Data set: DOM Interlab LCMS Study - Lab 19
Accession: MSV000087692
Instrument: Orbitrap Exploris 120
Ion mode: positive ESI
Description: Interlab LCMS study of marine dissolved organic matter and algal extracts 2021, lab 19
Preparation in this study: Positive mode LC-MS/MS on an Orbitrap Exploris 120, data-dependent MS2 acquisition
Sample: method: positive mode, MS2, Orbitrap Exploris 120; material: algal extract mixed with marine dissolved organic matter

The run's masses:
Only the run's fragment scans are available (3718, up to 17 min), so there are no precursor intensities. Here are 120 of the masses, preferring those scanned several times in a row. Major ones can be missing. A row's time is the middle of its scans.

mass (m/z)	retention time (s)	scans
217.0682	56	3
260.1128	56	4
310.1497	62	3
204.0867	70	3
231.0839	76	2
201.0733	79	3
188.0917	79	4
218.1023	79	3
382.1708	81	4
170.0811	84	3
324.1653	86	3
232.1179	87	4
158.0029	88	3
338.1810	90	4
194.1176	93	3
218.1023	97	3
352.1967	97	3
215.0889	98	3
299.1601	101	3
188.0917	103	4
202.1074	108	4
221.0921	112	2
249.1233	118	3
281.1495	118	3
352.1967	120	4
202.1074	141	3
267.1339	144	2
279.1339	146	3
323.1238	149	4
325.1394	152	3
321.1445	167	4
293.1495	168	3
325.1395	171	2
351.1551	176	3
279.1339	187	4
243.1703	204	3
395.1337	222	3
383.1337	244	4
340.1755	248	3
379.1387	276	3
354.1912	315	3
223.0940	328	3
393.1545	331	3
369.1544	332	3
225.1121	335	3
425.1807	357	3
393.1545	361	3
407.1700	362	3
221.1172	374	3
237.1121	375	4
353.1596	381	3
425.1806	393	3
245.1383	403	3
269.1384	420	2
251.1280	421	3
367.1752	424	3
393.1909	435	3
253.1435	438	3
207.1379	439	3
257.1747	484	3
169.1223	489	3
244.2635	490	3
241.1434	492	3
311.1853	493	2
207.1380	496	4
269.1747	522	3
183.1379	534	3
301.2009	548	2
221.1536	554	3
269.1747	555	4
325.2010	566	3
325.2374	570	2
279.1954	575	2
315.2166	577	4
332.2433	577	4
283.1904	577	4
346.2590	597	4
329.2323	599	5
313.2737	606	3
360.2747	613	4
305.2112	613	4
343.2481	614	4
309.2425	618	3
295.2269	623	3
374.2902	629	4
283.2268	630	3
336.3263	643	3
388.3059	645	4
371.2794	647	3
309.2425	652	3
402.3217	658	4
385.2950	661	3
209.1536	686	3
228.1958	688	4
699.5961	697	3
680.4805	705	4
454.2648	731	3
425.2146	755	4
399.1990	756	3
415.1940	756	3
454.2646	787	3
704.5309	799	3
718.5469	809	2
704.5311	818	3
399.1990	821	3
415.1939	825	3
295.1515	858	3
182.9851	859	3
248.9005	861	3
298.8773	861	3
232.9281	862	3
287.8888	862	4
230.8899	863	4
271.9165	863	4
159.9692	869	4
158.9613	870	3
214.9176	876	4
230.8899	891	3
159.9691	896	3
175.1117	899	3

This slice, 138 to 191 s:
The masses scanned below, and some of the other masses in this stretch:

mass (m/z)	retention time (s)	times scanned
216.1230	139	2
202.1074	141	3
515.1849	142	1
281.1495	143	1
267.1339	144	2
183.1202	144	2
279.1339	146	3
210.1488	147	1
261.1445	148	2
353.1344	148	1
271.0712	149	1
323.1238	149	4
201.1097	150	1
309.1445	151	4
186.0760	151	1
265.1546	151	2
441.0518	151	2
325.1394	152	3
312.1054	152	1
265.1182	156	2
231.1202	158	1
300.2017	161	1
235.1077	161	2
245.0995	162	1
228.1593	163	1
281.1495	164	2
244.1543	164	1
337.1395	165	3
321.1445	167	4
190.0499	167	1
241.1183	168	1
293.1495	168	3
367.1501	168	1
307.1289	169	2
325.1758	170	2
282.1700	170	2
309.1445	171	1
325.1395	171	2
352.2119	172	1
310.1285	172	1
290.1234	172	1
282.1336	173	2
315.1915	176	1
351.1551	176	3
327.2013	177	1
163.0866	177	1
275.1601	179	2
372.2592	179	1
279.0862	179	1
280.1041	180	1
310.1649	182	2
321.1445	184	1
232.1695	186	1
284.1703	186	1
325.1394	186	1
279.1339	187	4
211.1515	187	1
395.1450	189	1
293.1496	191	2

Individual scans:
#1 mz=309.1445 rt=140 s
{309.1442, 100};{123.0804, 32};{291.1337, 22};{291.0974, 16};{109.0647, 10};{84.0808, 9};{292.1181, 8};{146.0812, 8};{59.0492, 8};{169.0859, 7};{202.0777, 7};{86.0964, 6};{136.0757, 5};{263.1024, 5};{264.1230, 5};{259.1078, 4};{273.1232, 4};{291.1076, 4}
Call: Ion formula C15H21N2O5+; adduct and structure open.
Assigned peaks:
- 309.1442 = precursor
- 292.1181 = C15H18NO5+ (loss of NH3)
- 291.1337 = C15H19N2O4+ (loss of H2O)
- 273.1232 = C15H17N2O3+ (loss of 2 H2O)
- 264.1230 = C14H18NO4+ (loss of CH3NO)
- 263.1024 = C13H15N2O4+ (loss of C2H6O)
- 259.1078 = C14H15N2O3+
- 169.0859 = C9H13O3+ (loss of C6H8N2O2)
- 146.0812 = C6H12NO3+ (loss of C9H9NO2)
- 136.0757 = C8H10NO+ (loss of C7H11NO4)
- 109.0647 = C7H9O+
- 86.0964 = C5H12N+
- 84.0808 = C5H10N+
- 59.0492 = C3H7O+

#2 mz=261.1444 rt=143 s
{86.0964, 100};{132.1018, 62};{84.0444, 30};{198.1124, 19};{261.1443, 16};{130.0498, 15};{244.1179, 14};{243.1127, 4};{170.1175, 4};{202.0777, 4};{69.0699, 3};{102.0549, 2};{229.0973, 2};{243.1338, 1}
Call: C11H20N2O5, seen as [M+H]+. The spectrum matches gamma-Glutamylleucine, CC(C)CC(N=C(O)CCC(N)C(=O)O)C(=O)O (MSI level 2). Stereochemistry is not determined.
Assigned peaks:
- 261.1443 = precursor
- 244.1179 = C11H18NO5+ (loss of NH3)
- 243.1338 = C11H19N2O4+ (loss of H2O)
- 198.1124 = C10H16NO3+ (loss of CH5NO2)
- 170.1175 = C9H16NO2+ (loss of C2H5NO3)
- 132.1018 = C6H14NO2+ (loss of C5H7NO3)
- 130.0498 = C5H8NO3+ (loss of C6H13NO2)
- 102.0549 = C4H8NO2+ (loss of C7H13NO3)
- 86.0964 = C5H12N+ (loss of C6H9NO5)
- 84.0444 = C4H6NO+ (loss of C7H15NO4)

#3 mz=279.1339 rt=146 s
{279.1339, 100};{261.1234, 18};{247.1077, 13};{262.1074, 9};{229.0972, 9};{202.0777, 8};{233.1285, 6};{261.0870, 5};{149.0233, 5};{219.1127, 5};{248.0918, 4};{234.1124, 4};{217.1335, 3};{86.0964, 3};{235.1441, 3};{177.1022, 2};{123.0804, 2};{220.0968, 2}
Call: Ion formula C14H19N2O4+; adduct and structure open.
Assigned peaks:
- 279.1339 = precursor
- 262.1074 = C14H16NO4+ (loss of NH3)
- 261.1234 = C14H17N2O3+ (loss of H2O)
- 248.0918 = C13H14NO4+ (loss of CH5N)
- 247.1077 = C13H15N2O3+ (loss of CH4O)
- 235.1441 = C13H19N2O2+ (loss of CO2)
- 234.1124 = C13H16NO3+ (loss of CH3NO)
- 233.1285 = C13H17N2O2+ (loss of CH2O2)
- 229.0972 = C13H13N2O2+
- 220.0968 = C12H14NO3+ (loss of C2H5NO)
- 219.1127 = C12H15N2O2+ (loss of C2H4O2)
- 217.1335 = C13H17N2O+ (loss of CH2O3)
- 177.1022 = C10H13N2O+ (loss of C4H6O3)
- 149.0233 = C8H5O3+ (loss of C6H14N2O)
- 86.0964 = C5H12N+ (loss of C9H7NO4)

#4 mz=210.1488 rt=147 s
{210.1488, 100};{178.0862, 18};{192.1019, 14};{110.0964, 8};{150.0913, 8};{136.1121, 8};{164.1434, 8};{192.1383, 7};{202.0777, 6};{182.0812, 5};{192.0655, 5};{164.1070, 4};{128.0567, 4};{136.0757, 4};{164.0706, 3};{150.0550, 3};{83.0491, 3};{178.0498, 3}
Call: Best ion formula, uncertain: C12H20NO2+.
Assigned peaks:
- 210.1488 = precursor
- 192.1383 = C12H18NO+ (loss of H2O)
- 164.1434 = C11H18N+ (loss of CH2O2)
- 164.1070 = C10H14NO+ (loss of C2H6O)
- 150.0913 = C9H12NO+ (loss of C3H8O)
- 136.1121 = C9H14N+ (loss of C3H6O2)
- 136.0757 = C8H10NO+ (loss of C4H10O)
- 110.0964 = C7H12N+ (loss of C5H8O2)
- 83.0491 = C5H7O+ (loss of C7H13NO)

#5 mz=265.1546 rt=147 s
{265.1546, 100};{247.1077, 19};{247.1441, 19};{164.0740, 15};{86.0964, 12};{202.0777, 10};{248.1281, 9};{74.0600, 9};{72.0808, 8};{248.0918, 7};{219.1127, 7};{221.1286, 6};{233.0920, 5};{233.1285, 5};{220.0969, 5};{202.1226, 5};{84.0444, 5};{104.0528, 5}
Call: Best ion formula, uncertain: C14H21N2O3+.
Assigned peaks:
- 265.1546 = precursor
- 248.1281 = C14H18NO3+ (loss of NH3)
- 247.1441 = C14H19N2O2+ (loss of H2O)
- 233.1285 = C13H17N2O2+ (loss of CH4O)
- 221.1286 = C12H17N2O2+ (loss of C2H4O)
- 220.0969 = C12H14NO3+ (loss of C2H7N)
- 219.1127 = C12H15N2O2+ (loss of C2H6O)
- 202.1226 = C13H16NO+ (loss of CH5NO2)
- 86.0964 = C5H12N+ (loss of C9H9NO3)
- 84.0444 = C4H6NO+ (loss of C10H15NO2)
- 74.0600 = C3H8NO+ (loss of C11H13NO2)
- 72.0808 = C4H10N+ (loss of C10H11NO3)

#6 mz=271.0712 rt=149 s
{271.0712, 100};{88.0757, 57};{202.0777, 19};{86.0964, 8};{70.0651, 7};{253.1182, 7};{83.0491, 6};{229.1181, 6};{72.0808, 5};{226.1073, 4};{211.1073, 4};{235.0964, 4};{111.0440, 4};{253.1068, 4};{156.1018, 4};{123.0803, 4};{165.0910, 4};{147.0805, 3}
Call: Low-mass fragments fit 165.0910 C10H13O2+, 111.0440 C6H7O2+, 88.0757 C4H10NO+, 83.0491 C5H7O+, 70.0651 C4H8N+.

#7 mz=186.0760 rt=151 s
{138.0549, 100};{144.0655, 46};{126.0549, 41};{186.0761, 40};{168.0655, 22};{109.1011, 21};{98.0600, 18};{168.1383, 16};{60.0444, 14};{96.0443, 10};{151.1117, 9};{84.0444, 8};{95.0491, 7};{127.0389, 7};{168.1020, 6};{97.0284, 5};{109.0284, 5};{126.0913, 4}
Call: Ion formula C8H12NO4+; adduct and structure open.
Assigned peaks:
- 186.0761 = precursor
- 168.0655 = C8H10NO3+ (loss of H2O)
- 144.0655 = C6H10NO3+ (loss of C2H2O)
- 138.0549 = C7H8NO2+ (loss of CH4O2)
- 127.0389 = C6H7O3+ (loss of C2H5NO)
- 126.0549 = C6H8NO2+ (loss of C2H4O2)
- 109.0284 = C6H5O2+ (loss of C2H7NO2)
- 98.0600 = C5H8NO+ (loss of C3H4O3)
- 97.0284 = C5H5O2+ (loss of C3H7NO2)
- 96.0443 = C5H6NO+ (loss of C3H6O3)
- 95.0491 = C6H7O+ (loss of C2H5NO3)
- 84.0444 = C4H6NO+ (loss of C4H6O3)
- 60.0444 = C2H6NO+ (loss of C6H6O3)

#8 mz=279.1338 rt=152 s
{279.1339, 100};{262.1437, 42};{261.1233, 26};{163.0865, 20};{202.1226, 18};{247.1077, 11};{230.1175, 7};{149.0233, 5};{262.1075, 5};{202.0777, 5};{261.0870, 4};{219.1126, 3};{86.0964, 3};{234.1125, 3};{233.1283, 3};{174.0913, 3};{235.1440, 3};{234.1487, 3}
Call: Best ion formula, uncertain: C14H19N2O4+. This scan alone may not settle the call.
Assigned peaks:
- 279.1339 = precursor
- 262.1075 = C14H16NO4+ (loss of NH3)
- 261.1233 = C14H17N2O3+ (loss of H2O)
- 247.1077 = C13H15N2O3+ (loss of CH4O)
- 235.1440 = C13H19N2O2+ (loss of CO2)
- 234.1125 = C13H16NO3+ (loss of CH3NO)
- 233.1283 = C13H17N2O2+ (loss of CH2O2)
- 219.1126 = C12H15N2O2+ (loss of C2H4O2)
- 202.1226 = C13H16NO+ (loss of CH3NO3)
- 174.0913 = C11H12NO+ (loss of C3H7NO3)
- 163.0865 = C9H11N2O+ (loss of C5H8O3)
- 149.0233 = C8H5O3+ (loss of C6H14N2O)
- 86.0964 = C5H12N+ (loss of C9H7NO4)

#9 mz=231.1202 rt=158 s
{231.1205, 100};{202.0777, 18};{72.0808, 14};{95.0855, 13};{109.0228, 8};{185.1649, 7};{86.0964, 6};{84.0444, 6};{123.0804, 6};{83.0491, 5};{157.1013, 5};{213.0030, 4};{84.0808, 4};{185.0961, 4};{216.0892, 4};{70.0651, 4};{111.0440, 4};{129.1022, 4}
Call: Low-mass fragments fit 157.1013 C12H13+, 129.1022 C6H13N2O+, 95.0855 C7H11+, 86.0964 C5H12N+, 84.0808 C5H10N+, 84.0444 C4H6NO+, 72.0808 C4H10N+, 70.0651 C4H8N+.

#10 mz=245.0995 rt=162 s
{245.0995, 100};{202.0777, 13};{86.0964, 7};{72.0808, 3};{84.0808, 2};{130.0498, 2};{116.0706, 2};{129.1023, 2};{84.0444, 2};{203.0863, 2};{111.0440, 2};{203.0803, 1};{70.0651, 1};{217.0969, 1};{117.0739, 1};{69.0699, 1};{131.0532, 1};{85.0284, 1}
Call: Low-mass fragments fit 129.1023 C6H13N2O+, 116.0706 C5H10NO2+, 86.0964 C5H12N+, 84.0808 C5H10N+, 84.0444 C4H6NO+, 72.0808 C4H10N+, 70.0651 C4H8N+, 69.0699 C5H9+.

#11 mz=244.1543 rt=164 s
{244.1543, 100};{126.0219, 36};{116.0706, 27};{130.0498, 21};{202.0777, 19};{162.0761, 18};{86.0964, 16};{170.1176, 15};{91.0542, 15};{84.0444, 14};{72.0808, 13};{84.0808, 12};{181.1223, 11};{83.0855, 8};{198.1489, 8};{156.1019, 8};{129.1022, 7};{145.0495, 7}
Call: Precursor loses CH2O2 to 198.1489. Low-mass fragments fit 170.1176 C9H16NO2+, 162.0761 C6H12NO4+, 156.1019 C8H14NO2+, 145.0495 C6H9O4+, 130.0498 C5H8NO3+, 116.0706 C5H10NO2+, 86.0964 C5H12N+, 84.0808 C5H10N+, 84.0444 C4H6NO+, 83.0855 C6H11+, 72.0808 C4H10N+.

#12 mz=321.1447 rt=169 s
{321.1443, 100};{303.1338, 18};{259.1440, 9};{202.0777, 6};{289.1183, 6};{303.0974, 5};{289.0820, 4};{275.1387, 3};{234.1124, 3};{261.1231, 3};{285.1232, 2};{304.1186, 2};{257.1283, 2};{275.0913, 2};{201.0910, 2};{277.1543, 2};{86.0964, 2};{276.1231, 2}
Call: Ion formula C16H21N2O5+; adduct and structure open.
Assigned peaks:
- 321.1443 = precursor
- 304.1186 = C16H18NO5+ (loss of NH3)
- 303.1338 = C16H19N2O4+ (loss of H2O)
- 289.1183 = C15H17N2O4+ (loss of CH4O)
- 285.1232 = C16H17N2O3+ (loss of 2 H2O)
- 277.1543 = C15H21N2O3+ (loss of CO2)
- 276.1231 = C15H18NO4+ (loss of CH3NO)
- 275.1387 = C15H19N2O3+ (loss of CH2O2)
- 275.0913 = C15H15O5+ (loss of CH6N2)
- 261.1231 = C14H17N2O3+ (loss of C2H4O2)
- 259.1440 = C15H19N2O2+ (loss of CH2O3)
- 257.1283 = C15H17N2O2+ (loss of CH2O2 + H2O)
- 234.1124 = C13H16NO3+ (loss of C3H5NO2)
- 201.0910 = C13H13O2+ (loss of C3H8N2O3)
- 86.0964 = C5H12N+

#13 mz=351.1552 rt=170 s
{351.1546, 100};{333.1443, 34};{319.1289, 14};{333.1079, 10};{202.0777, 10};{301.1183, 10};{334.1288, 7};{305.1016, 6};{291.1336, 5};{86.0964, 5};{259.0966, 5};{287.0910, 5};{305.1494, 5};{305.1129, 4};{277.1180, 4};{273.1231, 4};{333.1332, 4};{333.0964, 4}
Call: Ion formula C17H23N2O6+; adduct and structure open.
Assigned peaks:
- 351.1546 = precursor
- 334.1288 = C17H20NO6+ (loss of NH3)
- 333.1443 = C17H21N2O5+ (loss of H2O)
- 319.1289 = C16H19N2O5+ (loss of CH4O)
- 305.1494 = C16H21N2O4+ (loss of CH2O2)
- 305.1129 = C15H17N2O5+ (loss of C2H6O)
- 305.1016 = C16H17O6+ (loss of CH6N2)
- 301.1183 = C16H17N2O4+
- 291.1336 = C15H19N2O4+ (loss of C2H4O2)
- 287.0910 = C16H15O5+
- 277.1180 = C14H17N2O4+ (loss of C3H6O2)
- 273.1231 = C15H17N2O3+ (loss of C2H6O3)
- 259.0966 = C15H15O4+ (loss of C2H8N2O2)
- 86.0964 = C5H12N+

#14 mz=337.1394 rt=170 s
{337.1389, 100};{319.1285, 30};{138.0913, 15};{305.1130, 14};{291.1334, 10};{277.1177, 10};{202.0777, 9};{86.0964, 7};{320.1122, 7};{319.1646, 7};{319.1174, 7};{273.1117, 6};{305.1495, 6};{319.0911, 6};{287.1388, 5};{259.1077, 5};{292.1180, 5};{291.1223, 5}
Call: Ion formula C16H21N2O6+; adduct and structure open.
Assigned peaks:
- 337.1389 = precursor
- 320.1122 = C16H18NO6+ (loss of NH3)
- 319.1285 = C16H19N2O5+ (loss of H2O)
- 305.1130 = C15H17N2O5+ (loss of CH4O)
- 292.1180 = C15H18NO5+ (loss of CH3NO)
- 291.1334 = C15H19N2O4+ (loss of CH2O2)
- 277.1177 = C14H17N2O4+ (loss of C2H4O2)
- 259.1077 = C14H15N2O3+ (loss of C2H6O3)
- 138.0913 = C8H12NO+ (loss of C8H9NO5)
- 86.0964 = C5H12N+

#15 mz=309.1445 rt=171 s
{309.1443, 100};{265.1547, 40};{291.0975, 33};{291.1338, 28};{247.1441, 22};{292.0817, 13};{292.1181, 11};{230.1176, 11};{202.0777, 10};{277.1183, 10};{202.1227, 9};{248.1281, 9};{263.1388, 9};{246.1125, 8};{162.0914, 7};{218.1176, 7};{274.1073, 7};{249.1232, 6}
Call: Ion formula C15H21N2O5+; adduct and structure open.
Assigned peaks:
- 309.1443 = precursor
- 292.1181 = C15H18NO5+ (loss of NH3)
- 291.1338 = C15H19N2O4+ (loss of H2O)
- 277.1183 = C14H17N2O4+ (loss of CH4O)
- 274.1073 = C15H16NO4+ (loss of H2O + NH3)
- 265.1547 = C14H21N2O3+ (loss of CO2)
- 263.1388 = C14H19N2O3+ (loss of CH2O2)
- 249.1232 = C13H17N2O3+ (loss of C2H4O2)
- 248.1281 = C14H18NO3+ (loss of CH3NO2)
- 247.1441 = C14H19N2O2+ (loss of CH2O3)
- 246.1125 = C14H16NO3+ (loss of CH5NO2)
- 230.1176 = C14H16NO2+ (loss of CH5NO3)
- 218.1176 = C13H16NO2+ (loss of C2H5NO3)
- 202.1227 = C13H16NO+ (loss of C2H5NO4)
- 162.0914 = C10H12NO+ (loss of C5H9NO4)

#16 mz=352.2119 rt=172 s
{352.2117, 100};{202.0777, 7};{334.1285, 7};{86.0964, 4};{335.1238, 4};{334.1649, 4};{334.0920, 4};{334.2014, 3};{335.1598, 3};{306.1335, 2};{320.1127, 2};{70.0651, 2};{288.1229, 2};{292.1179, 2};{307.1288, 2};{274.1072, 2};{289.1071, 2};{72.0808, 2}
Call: Precursor loses H2O to 334.2014. Low-mass fragments fit 86.0964 C5H12N+, 72.0808 C4H10N+, 70.0651 C4H8N+.

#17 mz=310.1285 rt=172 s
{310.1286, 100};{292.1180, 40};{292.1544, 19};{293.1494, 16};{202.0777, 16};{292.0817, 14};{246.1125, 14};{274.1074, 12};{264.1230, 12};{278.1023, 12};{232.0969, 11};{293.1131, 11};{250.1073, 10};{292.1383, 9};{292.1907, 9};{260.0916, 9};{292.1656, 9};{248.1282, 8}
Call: Likely formula C15H19NO6 ([M+H]+, ion C15H20NO6+).
Assigned peaks:
- 310.1286 = precursor
- 292.1180 = C15H18NO5+ (loss of H2O)
- 278.1023 = C14H16NO5+ (loss of CH4O)
- 274.1074 = C15H16NO4+ (loss of 2 H2O)
- 264.1230 = C14H18NO4+ (loss of CH2O2)
- 260.0916 = C14H14NO4+
- 250.1073 = C13H16NO4+ (loss of C2H4O2)
- 248.1282 = C14H18NO3+ (loss of CH2O3)
- 246.1125 = C14H16NO3+ (loss of CH2O2 + H2O)
- 232.0969 = C13H14NO3+ (loss of C2H6O3)

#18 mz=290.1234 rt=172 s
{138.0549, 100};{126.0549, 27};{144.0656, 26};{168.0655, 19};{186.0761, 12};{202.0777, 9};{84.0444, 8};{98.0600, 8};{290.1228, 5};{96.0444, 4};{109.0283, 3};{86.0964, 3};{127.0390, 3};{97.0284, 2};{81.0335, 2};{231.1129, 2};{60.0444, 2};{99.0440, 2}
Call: Ion formula C12H20NO7+; adduct and structure open. Class: Organooxygen compounds.
Assigned peaks:
- 290.1228 = precursor
- 186.0761 = C8H12NO4+ (loss of C4H8O3)
- 168.0655 = C8H10NO3+ (loss of C4H10O4)
- 144.0656 = C6H10NO3+ (loss of C6H10O4)
- 138.0549 = C7H8NO2+ (loss of C5H12O5)
- 126.0549 = C6H8NO2+ (loss of C6H12O5)
- 98.0600 = C5H8NO+ (loss of C7H12O6)
- 96.0444 = C5H6NO+ (loss of C7H14O6)
- 84.0444 = C4H6NO+

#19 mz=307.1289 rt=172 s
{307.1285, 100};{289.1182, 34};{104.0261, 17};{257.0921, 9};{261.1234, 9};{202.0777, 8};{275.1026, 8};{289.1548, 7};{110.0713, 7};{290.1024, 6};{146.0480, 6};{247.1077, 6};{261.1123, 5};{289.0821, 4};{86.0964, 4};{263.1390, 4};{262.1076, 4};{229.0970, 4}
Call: Ion formula C15H19N2O5+; adduct and structure open.
Assigned peaks:
- 307.1285 = precursor
- 290.1024 = C15H16NO5+ (loss of NH3)
- 289.1182 = C15H17N2O4+ (loss of H2O)
- 275.1026 = C14H15N2O4+ (loss of CH4O)
- 263.1390 = C14H19N2O3+ (loss of CO2)
- 262.1076 = C14H16NO4+ (loss of CH3NO)
- 261.1234 = C14H17N2O3+ (loss of CH2O2)
- 257.0921 = C14H13N2O3+
- 247.1077 = C13H15N2O3+ (loss of C2H4O2)
- 229.0970 = C13H13N2O2+ (loss of C2H6O3)
- 146.0480 = C8H6N2O+•
- 104.0261 = C7H4O+•
- 86.0964 = C5H12N+

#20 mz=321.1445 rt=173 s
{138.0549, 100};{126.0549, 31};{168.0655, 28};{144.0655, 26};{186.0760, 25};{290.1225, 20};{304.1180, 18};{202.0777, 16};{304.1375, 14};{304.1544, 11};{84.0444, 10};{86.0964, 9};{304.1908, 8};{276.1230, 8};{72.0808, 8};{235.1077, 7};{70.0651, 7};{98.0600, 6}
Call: Ion formula C16H21N2O5+; adduct and structure open. This scan alone may not settle the call.
Assigned peaks:
- 304.1180 = C16H18NO5+ (loss of NH3)
- 276.1230 = C15H18NO4+ (loss of CH3NO)
- 235.1077 = C12H15N2O3+ (loss of C4H6O2)
- 186.0760 = C8H12NO4+ (loss of C8H9NO)
- 168.0655 = C8H10NO3+ (loss of C8H11NO2)
- 144.0655 = C6H10NO3+ (loss of C10H11NO2)
- 138.0549 = C7H8NO2+ (loss of C9H13NO3)
- 126.0549 = C6H8NO2+ (loss of C10H13NO3)
- 98.0600 = C5H8NO+
- 86.0964 = C5H12N+
- 84.0444 = C4H6NO+
- 72.0808 = C4H10N+
- 70.0651 = C4H8N+

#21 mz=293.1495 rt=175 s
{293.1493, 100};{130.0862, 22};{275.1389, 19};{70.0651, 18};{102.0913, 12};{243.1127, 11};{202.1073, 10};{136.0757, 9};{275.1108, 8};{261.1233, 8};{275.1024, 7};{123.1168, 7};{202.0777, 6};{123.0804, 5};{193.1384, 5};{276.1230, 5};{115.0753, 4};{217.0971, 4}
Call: Ion formula C15H21N2O4+; adduct and structure open.
Assigned peaks:
- 293.1493 = precursor
- 276.1230 = C15H18NO4+ (loss of NH3)
- 275.1389 = C15H19N2O3+ (loss of H2O)
- 261.1233 = C14H17N2O3+ (loss of CH4O)
- 243.1127 = C14H15N2O2+
- 217.0971 = C12H13N2O2+ (loss of C3H8O2)
- 202.1073 = C9H16NO4+ (loss of C6H5N)
- 136.0757 = C8H10NO+ (loss of C7H11NO3)
- 130.0862 = C6H12NO2+ (loss of C9H9NO2)
- 123.1168 = C9H15+ (loss of C6H6N2O4)
- 115.0753 = C6H11O2+ (loss of C9H10N2O2)
- 102.0913 = C5H12NO+ (loss of C10H9NO3)
- 70.0651 = C4H8N+

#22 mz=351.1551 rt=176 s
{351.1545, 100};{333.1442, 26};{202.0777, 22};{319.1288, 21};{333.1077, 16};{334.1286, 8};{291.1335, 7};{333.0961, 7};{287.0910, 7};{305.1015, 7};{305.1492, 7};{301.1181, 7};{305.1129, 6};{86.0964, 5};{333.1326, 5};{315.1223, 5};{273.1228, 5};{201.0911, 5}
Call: Ion formula C17H23N2O6+; adduct and structure open.
Assigned peaks:
- 351.1545 = precursor
- 334.1286 = C17H20NO6+ (loss of NH3)
- 333.1442 = C17H21N2O5+ (loss of H2O)
- 319.1288 = C16H19N2O5+ (loss of CH4O)
- 305.1492 = C16H21N2O4+ (loss of CH2O2)
- 305.1129 = C15H17N2O5+ (loss of C2H6O)
- 305.1015 = C16H17O6+ (loss of CH6N2)
- 301.1181 = C16H17N2O4+
- 291.1335 = C15H19N2O4+ (loss of C2H4O2)
- 287.0910 = C16H15O5+
- 273.1228 = C15H17N2O3+ (loss of C2H6O3)
- 201.0911 = C13H13O2+ (loss of C4H10N2O4)
- 86.0964 = C5H12N+

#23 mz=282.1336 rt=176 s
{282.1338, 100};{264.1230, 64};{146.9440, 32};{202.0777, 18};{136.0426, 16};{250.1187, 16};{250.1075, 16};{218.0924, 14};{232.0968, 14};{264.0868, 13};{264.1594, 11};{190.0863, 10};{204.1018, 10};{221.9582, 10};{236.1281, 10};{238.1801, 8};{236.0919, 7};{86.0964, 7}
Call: Likely formula C14H19NO5 ([M+H]+, ion C14H20NO5+).

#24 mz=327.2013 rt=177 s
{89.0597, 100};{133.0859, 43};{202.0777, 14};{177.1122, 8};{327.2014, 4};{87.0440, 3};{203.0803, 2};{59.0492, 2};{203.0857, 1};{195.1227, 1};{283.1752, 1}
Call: Best structure, with high confidence: heptaethylene glycol, OCCOCCOCCOCCOCCOCCOCCO (C14H30O8, [M+H]+). Class: Organooxygen compounds.
Candidates for C14H30O8 [M+H]+, with the chance of each:
- heptaethylene glycol, OCCOCCOCCOCCOCCOCCOCCO (0.97)
- not listed (0.03)
Assigned peaks:
- 327.2014 = precursor
- 177.1122 = C8H17O4+ from *CCOCCOCCOCCO
- 133.0859 = C6H13O3+ from *CCOCCOCCO
- 89.0597 = C4H9O2+ from *CCOCCO

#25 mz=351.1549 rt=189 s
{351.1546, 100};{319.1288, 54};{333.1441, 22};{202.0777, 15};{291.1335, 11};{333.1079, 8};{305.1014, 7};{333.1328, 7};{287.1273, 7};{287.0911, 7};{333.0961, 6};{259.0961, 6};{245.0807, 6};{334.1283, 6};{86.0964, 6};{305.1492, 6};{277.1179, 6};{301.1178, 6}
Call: Ion formula C17H23N2O6+; adduct and structure open.
Assigned peaks:
- 351.1546 = precursor
- 334.1283 = C17H20NO6+ (loss of NH3)
- 333.1441 = C17H21N2O5+ (loss of H2O)
- 319.1288 = C16H19N2O5+ (loss of CH4O)
- 305.1492 = C16H21N2O4+ (loss of CH2O2)
- 305.1014 = C16H17O6+ (loss of CH6N2)
- 301.1178 = C16H17N2O4+
- 291.1335 = C15H19N2O4+ (loss of C2H4O2)
- 287.0911 = C16H15O5+
- 277.1179 = C14H17N2O4+ (loss of C3H6O2)
- 259.0961 = C15H15O4+ (loss of C2H8N2O2)
- 245.0807 = C14H13O4+ (loss of C3H10N2O2)
- 86.0964 = C5H12N+

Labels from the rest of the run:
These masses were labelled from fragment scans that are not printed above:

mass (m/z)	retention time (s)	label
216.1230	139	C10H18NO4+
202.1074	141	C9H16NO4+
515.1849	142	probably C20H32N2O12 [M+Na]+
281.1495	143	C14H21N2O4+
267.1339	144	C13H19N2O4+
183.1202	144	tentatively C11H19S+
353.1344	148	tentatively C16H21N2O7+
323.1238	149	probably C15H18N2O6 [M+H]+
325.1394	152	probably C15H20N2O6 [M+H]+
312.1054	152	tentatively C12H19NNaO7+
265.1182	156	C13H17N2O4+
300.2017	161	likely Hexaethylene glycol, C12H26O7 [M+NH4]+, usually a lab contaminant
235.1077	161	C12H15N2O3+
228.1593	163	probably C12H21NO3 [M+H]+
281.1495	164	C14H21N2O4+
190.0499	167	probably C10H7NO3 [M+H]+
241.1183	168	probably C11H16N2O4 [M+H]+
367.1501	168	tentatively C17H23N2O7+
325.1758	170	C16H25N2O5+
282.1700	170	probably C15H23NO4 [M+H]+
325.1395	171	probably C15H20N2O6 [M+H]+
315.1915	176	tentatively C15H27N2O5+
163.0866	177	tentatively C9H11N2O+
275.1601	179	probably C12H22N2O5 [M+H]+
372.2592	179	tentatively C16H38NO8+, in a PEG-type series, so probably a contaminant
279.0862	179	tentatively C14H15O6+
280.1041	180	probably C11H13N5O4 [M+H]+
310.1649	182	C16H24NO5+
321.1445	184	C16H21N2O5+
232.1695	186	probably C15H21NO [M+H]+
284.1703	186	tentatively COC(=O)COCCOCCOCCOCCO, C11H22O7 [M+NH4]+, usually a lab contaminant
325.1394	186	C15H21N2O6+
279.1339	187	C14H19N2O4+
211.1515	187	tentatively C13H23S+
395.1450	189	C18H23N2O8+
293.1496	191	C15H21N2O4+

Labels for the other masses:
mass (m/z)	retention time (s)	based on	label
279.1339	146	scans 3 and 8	C14H19N2O4+
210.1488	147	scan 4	tentatively C12H20NO2+
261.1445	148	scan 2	putatively gamma-Glutamylleucine or an isomer, C11H20N2O5 [M+H]+
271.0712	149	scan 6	no label
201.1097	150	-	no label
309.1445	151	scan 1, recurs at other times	C15H21N2O5+ (perhaps background, or a peak's tail)
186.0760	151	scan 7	C8H12NO4+
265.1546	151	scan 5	tentatively C14H21N2O3+
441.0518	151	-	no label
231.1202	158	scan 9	no label
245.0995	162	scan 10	no label
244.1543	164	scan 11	no label
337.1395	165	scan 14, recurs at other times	C16H21N2O6+ (perhaps background, or a peak's tail)
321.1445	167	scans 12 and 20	C16H21N2O5+
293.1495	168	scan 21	C15H21N2O4+
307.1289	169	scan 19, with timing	probably [M+H-H2O]+ of the molecule that gives 325.1395 (C15H20N2O6)
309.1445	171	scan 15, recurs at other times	C15H21N2O5+ (perhaps background, or a peak's tail)
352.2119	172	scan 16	no label
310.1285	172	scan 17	probably C15H19NO6 [M+H]+
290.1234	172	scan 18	C12H20NO7+
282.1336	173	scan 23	probably C14H19NO5 [M+H]+
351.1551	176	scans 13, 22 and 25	C17H23N2O6+
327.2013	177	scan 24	heptaethylene glycol, C14H30O8 [M+H]+, usually a lab contaminant

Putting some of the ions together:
- At 171 s, 2 masses probably come from one molecule, C15H20N2O6: 325.1395 [M+H]+ and 307.1289 [M+H-H2O]+.